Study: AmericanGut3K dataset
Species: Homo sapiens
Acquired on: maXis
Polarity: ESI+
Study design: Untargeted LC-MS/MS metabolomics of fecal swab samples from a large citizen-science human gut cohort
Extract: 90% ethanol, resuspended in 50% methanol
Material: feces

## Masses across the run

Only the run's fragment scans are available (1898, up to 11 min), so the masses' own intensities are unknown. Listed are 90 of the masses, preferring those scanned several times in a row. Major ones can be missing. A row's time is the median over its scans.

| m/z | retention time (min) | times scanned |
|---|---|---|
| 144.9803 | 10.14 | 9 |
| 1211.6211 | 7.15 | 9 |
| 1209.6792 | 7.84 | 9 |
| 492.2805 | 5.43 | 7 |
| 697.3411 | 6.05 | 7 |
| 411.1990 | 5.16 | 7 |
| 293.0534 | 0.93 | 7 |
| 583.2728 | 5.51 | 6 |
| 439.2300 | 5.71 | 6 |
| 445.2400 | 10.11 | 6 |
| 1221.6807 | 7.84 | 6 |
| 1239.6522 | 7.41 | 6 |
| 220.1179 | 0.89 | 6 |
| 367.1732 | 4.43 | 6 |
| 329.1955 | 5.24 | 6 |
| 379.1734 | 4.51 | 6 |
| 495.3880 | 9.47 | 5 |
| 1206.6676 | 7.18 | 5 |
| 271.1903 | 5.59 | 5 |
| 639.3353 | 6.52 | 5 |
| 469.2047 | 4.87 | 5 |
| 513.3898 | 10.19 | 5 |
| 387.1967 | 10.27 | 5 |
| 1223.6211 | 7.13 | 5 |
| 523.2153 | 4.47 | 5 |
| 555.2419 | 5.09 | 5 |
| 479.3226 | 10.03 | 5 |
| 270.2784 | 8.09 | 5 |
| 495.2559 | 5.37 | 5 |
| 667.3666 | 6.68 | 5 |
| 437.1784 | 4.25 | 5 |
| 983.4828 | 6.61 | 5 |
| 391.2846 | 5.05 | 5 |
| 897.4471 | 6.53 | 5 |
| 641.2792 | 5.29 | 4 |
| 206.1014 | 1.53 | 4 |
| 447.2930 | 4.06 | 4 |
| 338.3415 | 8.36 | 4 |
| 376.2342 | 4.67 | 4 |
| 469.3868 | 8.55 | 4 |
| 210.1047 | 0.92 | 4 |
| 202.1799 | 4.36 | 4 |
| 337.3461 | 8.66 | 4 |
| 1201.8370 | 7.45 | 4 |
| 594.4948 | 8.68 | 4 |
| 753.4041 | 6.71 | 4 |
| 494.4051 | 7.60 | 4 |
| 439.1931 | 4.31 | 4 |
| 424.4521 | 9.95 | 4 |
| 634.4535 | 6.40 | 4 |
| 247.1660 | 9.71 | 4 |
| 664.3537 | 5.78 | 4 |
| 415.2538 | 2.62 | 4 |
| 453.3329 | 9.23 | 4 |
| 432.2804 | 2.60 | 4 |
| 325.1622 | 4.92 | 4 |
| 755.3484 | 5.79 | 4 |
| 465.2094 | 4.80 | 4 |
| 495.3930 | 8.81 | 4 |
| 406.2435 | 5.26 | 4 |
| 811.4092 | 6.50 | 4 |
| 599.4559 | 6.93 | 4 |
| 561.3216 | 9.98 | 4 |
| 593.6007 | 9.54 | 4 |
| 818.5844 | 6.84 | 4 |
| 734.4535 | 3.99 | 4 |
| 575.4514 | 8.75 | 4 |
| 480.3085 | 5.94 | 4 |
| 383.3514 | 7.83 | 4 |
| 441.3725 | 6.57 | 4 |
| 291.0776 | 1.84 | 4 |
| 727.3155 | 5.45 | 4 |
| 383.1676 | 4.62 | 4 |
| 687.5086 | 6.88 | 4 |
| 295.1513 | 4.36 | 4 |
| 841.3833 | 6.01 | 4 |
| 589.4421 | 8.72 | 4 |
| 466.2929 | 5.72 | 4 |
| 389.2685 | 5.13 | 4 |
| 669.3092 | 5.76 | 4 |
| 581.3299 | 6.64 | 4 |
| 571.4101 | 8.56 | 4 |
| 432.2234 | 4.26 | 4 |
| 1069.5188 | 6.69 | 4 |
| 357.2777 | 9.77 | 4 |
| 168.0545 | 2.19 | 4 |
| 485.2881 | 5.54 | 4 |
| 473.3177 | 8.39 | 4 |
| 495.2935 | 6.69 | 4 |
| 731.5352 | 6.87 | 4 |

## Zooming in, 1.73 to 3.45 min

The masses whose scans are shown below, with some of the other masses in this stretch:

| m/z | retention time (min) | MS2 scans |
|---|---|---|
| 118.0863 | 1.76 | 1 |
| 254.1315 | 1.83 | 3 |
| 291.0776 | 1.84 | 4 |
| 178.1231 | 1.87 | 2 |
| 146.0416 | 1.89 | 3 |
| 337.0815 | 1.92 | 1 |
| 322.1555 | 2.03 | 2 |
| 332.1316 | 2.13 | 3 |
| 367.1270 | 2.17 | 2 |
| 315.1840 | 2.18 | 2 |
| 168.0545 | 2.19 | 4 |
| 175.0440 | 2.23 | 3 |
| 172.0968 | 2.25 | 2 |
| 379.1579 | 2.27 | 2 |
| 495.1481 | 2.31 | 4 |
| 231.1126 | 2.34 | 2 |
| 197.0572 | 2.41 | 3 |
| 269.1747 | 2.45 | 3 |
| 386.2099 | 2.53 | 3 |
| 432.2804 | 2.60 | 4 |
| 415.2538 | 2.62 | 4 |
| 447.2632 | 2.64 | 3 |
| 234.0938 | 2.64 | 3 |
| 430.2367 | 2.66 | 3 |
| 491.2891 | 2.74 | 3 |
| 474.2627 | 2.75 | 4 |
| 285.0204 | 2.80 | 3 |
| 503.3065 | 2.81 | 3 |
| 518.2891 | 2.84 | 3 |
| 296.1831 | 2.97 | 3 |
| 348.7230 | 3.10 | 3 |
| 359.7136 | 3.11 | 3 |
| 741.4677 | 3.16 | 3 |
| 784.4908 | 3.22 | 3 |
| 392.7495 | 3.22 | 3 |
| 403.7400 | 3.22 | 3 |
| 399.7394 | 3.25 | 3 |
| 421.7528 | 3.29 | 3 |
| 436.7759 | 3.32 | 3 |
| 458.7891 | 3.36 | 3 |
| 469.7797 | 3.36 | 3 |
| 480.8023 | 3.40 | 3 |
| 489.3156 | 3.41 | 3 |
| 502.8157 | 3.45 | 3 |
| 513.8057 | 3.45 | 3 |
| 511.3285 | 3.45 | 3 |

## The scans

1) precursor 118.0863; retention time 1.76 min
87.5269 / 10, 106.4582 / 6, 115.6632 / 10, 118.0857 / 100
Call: Ion formula probably C5H12NO2+. This scan alone may not settle the call.

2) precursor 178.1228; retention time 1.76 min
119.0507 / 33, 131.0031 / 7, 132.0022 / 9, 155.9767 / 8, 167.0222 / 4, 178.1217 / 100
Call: Ion formula probably C11H16NO+.

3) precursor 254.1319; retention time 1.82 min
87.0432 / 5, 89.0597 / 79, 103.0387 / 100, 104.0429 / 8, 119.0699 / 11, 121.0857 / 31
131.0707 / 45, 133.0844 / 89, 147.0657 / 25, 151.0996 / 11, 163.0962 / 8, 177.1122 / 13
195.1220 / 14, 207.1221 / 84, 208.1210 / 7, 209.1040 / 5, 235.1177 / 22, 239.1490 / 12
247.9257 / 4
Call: Small ions: 87.0432 C4H7O2+.

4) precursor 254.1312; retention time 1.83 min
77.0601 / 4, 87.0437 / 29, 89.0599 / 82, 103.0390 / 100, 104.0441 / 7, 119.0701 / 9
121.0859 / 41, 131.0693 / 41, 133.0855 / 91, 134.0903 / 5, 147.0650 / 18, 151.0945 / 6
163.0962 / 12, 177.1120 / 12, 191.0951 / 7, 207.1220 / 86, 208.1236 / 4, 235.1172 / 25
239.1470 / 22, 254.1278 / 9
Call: Unknown.

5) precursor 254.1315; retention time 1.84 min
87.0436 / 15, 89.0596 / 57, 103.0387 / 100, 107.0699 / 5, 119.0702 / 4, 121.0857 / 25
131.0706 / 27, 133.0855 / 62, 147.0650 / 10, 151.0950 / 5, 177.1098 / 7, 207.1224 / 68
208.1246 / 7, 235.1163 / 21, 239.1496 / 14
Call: No annotation.

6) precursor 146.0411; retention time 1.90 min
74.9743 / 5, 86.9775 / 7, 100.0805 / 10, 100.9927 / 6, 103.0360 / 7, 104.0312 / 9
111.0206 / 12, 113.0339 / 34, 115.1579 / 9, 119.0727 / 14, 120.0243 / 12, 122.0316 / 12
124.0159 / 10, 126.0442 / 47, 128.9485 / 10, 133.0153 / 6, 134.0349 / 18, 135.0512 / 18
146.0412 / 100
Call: Losses from the precursor: C2H2O to 104.0312, HNCO to 103.0360.

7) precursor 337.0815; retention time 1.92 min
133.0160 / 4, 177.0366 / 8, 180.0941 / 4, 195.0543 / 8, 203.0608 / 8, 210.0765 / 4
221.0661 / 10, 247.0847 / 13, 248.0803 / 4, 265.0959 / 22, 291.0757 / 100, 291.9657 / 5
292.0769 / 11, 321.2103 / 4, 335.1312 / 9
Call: Ion formula probably C18H13N2O5+.
Fragment ions:
- 195.0543 C12H7N2O+
- 247.0847 C16H11N2O+ (C2H2O4 lost)
- 265.0959 C16H13N2O2+ (C2O3 lost)
- 291.0757 C17H11N2O3+ (CH2O2 lost)

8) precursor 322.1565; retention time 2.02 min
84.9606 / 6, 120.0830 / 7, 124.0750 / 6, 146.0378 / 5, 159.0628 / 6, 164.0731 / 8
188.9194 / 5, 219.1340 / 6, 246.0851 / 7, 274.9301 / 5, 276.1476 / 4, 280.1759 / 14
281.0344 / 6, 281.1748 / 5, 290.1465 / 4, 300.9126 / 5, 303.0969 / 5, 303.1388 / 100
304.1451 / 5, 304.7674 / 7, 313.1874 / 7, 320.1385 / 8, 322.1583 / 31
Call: Ion formula probably C19H20N3O2+. This scan alone may not settle the call.

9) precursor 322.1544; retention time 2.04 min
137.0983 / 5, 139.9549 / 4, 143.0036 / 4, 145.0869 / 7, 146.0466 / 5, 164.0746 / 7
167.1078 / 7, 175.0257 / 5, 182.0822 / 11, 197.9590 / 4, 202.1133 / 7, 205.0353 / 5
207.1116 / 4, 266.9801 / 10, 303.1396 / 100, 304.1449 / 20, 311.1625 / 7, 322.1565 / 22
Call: Ion formula probably C19H20N3O2+. This scan alone may not settle the call.

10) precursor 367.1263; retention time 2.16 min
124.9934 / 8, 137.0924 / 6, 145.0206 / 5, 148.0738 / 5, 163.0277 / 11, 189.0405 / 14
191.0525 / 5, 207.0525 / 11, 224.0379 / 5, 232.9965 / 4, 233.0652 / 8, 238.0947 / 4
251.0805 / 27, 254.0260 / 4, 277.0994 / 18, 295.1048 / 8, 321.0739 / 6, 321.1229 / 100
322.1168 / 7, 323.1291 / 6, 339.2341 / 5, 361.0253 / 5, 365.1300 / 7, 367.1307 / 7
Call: Ion C20H19N2O5+, likely [M+H]+ of C20H18N2O5; structure open. This scan alone may not settle the call.
Fragment ions:
- 189.0405 C10H7NO3+•
- 207.0525 C10H9NO4+•
- 251.0805 C15H11N2O2+
- 321.0739 C19H13O5+ (CH6N2 lost)
- 321.1229 C19H17N2O3+ (CH2O2 lost)
- 367.1307 C20H19N2O5+ (precursor)

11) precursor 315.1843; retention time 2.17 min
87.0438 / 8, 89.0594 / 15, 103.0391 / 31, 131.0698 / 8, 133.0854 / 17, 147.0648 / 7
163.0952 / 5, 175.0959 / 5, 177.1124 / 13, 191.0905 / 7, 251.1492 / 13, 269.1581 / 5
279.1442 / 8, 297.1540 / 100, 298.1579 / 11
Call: Probably not a sample metabolite as such: magnesium adduct ion, MgC15H31O3S+.

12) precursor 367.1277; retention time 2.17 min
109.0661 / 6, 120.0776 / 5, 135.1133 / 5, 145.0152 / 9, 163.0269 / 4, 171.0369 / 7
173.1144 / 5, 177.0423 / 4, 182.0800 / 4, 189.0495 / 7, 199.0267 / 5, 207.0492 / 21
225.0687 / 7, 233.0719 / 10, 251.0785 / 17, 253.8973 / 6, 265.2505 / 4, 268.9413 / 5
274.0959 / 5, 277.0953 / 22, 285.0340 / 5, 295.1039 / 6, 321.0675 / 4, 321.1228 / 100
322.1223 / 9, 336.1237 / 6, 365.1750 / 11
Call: Ion C20H19N2O5+, likely [M+H]+ of C20H18N2O5; structure open. This scan alone may not settle the call.
Fragment ions:
- 182.0800 C9H12NO3+
- 189.0495 C6H9N2O5+
- 233.0719 C15H9N2O+
- 251.0785 C12H13NO5+•
- 277.0953 C17H13N2O2+ (C3H6O3 lost)
- 321.1228 C19H17N2O3+ (CH2O2 lost)

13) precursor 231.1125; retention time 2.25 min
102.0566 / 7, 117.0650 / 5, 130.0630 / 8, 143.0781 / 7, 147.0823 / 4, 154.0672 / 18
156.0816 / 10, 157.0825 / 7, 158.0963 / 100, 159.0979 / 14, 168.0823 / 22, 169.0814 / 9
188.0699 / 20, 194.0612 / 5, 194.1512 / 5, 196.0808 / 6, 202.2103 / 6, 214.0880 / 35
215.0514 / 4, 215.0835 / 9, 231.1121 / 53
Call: [M+H]+ of C13H14N2O2, probably Tetrahydroharman-3-carboxylic acid, CC1NC(C(=O)O)Cc2c1[nH]c1ccccc21. Likely class: Harmala alkaloids. This scan alone may not settle the call.
Fragment ions:
- 117.0650 C4H9N2O2+
- 158.0963 C11H12N+ (C2H3NO2 lost)
- 188.0699 C11H10NO2+ (C2H5N lost)
- 231.1121 C13H15N2O2+ (precursor)
Structure candidates for C13H14N2O2 [M+H]+, most likely first:
- Tetrahydroharman-3-carboxylic acid, CC1NC(C(=O)O)Cc2c1[nH]c1ccccc21 (77%)
- none of these (23%)

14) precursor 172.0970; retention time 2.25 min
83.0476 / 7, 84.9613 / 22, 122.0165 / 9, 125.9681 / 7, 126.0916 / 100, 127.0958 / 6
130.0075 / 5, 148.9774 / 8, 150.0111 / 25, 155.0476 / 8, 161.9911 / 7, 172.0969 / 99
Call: [M+H]+ of C8H13NO3; best candidate, uncertain: Levetiracetam acid, CCC(C(=O)O)N1CCCC1=O. Likely class: Carboxylic acids and derivatives. This scan alone may not settle the call.
Fragment ions:
- 126.0916 C7H12NO+ (CH2O2 lost)
- 172.0969 C8H14NO3+ (precursor)
Structure candidates for C8H13NO3 [M+H]+, most likely first:
- Levetiracetam acid, CCC(C(=O)O)N1CCCC1=O (53%)
- 2-hexenoylglycine, CCCC=CC(=O)C(N)C(=O)O (3%)
- none of these (44%)

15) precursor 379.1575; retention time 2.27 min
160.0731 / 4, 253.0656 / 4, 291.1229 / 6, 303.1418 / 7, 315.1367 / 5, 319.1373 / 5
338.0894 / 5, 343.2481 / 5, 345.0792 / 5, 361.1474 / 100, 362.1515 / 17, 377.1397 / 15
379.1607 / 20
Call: Candidate ion formulas, none certain: C21H20FN4O2+, score 0.46. Losses from the precursor: H2O to 361.1474.

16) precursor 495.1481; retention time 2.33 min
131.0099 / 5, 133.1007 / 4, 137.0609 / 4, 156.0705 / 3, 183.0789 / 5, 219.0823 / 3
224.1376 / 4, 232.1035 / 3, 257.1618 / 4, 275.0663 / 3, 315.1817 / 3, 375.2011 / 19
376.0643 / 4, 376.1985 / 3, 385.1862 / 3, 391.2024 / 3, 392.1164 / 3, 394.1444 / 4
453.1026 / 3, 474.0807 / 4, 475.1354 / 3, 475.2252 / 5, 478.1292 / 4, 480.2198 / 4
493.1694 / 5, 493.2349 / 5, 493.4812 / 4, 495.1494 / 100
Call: Losses from the precursor: C3H6 to 453.1026.

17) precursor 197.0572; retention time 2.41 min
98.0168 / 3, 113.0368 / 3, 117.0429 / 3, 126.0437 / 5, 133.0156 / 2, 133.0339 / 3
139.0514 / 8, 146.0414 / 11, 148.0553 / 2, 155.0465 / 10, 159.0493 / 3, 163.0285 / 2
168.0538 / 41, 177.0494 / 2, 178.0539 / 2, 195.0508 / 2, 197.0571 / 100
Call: Ion formula probably C11H10NaO2+. Another ion of the same compound would help confirm this.
Fragment ions:
- 155.0465 C9H8NaO+ (C2H2O lost)
- 168.0538 C10H9NaO+•
- 197.0571 C11H10NaO2+ (precursor)

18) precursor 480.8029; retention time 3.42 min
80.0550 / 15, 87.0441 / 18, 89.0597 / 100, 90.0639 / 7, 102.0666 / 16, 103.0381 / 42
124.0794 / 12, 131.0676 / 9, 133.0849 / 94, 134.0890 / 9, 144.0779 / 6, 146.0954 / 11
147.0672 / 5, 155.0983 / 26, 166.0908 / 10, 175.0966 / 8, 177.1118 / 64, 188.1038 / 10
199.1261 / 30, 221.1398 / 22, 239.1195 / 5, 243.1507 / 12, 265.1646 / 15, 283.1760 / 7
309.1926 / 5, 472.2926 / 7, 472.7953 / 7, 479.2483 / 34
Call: Small ions: 146.0954 C10H12N+, 103.0381 C4H7O3+, 89.0597 C4H9O2+, 87.0441 C4H7O2+. Possible markers: 89.0597 (polyethylene glycol unit).

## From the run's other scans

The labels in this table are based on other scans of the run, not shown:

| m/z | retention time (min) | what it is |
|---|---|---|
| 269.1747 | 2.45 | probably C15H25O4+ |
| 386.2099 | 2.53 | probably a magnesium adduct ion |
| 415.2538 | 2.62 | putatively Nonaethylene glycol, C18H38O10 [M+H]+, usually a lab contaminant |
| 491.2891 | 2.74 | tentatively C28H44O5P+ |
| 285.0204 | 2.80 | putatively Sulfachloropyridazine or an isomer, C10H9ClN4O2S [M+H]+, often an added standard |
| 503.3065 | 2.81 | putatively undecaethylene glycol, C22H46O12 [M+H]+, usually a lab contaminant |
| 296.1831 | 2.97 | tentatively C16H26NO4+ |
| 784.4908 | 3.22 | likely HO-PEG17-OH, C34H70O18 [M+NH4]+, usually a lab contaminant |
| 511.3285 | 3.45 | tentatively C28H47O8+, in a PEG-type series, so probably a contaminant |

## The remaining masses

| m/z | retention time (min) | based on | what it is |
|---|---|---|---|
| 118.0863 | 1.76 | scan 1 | tentatively C5H12NO2+ |
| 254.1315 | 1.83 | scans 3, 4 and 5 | no label |
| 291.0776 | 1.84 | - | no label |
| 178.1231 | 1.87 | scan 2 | tentatively C11H16NO+ |
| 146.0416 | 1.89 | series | probably a PEG-type polymer or detergent, one of a series 44.026 Da apart in neutral mass |
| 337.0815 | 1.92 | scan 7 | tentatively C18H13N2O5+ |
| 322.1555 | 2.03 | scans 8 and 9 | tentatively C19H20N3O2+ |
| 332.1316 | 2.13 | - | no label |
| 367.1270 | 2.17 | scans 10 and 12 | probably C20H18N2O5 [M+H]+ |
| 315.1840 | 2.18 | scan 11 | probably a magnesium adduct ion |
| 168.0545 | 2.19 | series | probably a PEG-type polymer or detergent, one of a series 44.026 Da apart in neutral mass |
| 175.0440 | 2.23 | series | probably a PEG-type polymer or detergent, one of a series 44.026 Da apart in neutral mass |
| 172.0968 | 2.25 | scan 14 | tentatively Levetiracetam acid, C8H13NO3 [M+H]+ |
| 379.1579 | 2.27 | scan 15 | no label |
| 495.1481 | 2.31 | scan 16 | no label |
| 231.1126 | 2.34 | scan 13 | likely Tetrahydroharman-3-carboxylic acid, C13H14N2O2 [M+H]+ |
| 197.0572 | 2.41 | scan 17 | tentatively C11H10NaO2+, in a PEG-type series, so probably a contaminant |
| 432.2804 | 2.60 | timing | probably [M+NH4]+ of the molecule that gives 415.2538 (putatively Nonaethylene glycol), usually a lab contaminant |
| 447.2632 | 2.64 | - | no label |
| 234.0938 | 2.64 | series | probably a PEG-type polymer or detergent, one of a series 44.026 Da apart in neutral mass |
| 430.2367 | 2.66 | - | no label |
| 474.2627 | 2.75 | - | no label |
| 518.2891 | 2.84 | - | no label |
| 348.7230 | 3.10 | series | probably a PEG-type polymer or detergent, one of a series 44.026 Da apart in neutral mass |
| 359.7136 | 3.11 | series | probably a PEG-type polymer or detergent, one of a series 44.026 Da apart in neutral mass |
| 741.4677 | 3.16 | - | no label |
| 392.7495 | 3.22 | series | probably a PEG-type polymer or detergent, one of a series 44.026 Da apart in neutral mass |
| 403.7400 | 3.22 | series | probably a PEG-type polymer or detergent, one of a series 44.026 Da apart in neutral mass |
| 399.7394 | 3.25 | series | probably a PEG-type polymer or detergent, one of a series 44.026 Da apart in neutral mass |
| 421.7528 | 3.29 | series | probably a PEG-type polymer or detergent, one of a series 44.026 Da apart in neutral mass |
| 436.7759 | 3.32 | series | probably a PEG-type polymer or detergent, one of a series 44.026 Da apart in neutral mass |
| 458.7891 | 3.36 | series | probably a PEG-type polymer or detergent, one of a series 44.026 Da apart in neutral mass |
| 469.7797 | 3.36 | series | probably a PEG-type polymer or detergent, one of a series 44.026 Da apart in neutral mass |
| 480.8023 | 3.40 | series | probably a PEG-type polymer or detergent, one of a series 44.026 Da apart in neutral mass |
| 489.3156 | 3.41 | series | probably a PEG-type polymer or detergent, one of a series 44.026 Da apart in neutral mass |
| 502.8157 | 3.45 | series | probably a PEG-type polymer or detergent, one of a series 44.026 Da apart in neutral mass |
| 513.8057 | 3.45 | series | probably a PEG-type polymer or detergent, one of a series 44.026 Da apart in neutral mass |

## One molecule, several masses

- At 2.62 min, 2 masses probably come from one molecule, putatively Nonaethylene glycol (C18H38O10), usually a lab contaminant: 415.2538 [M+H]+ and 432.2804 [M+NH4]+.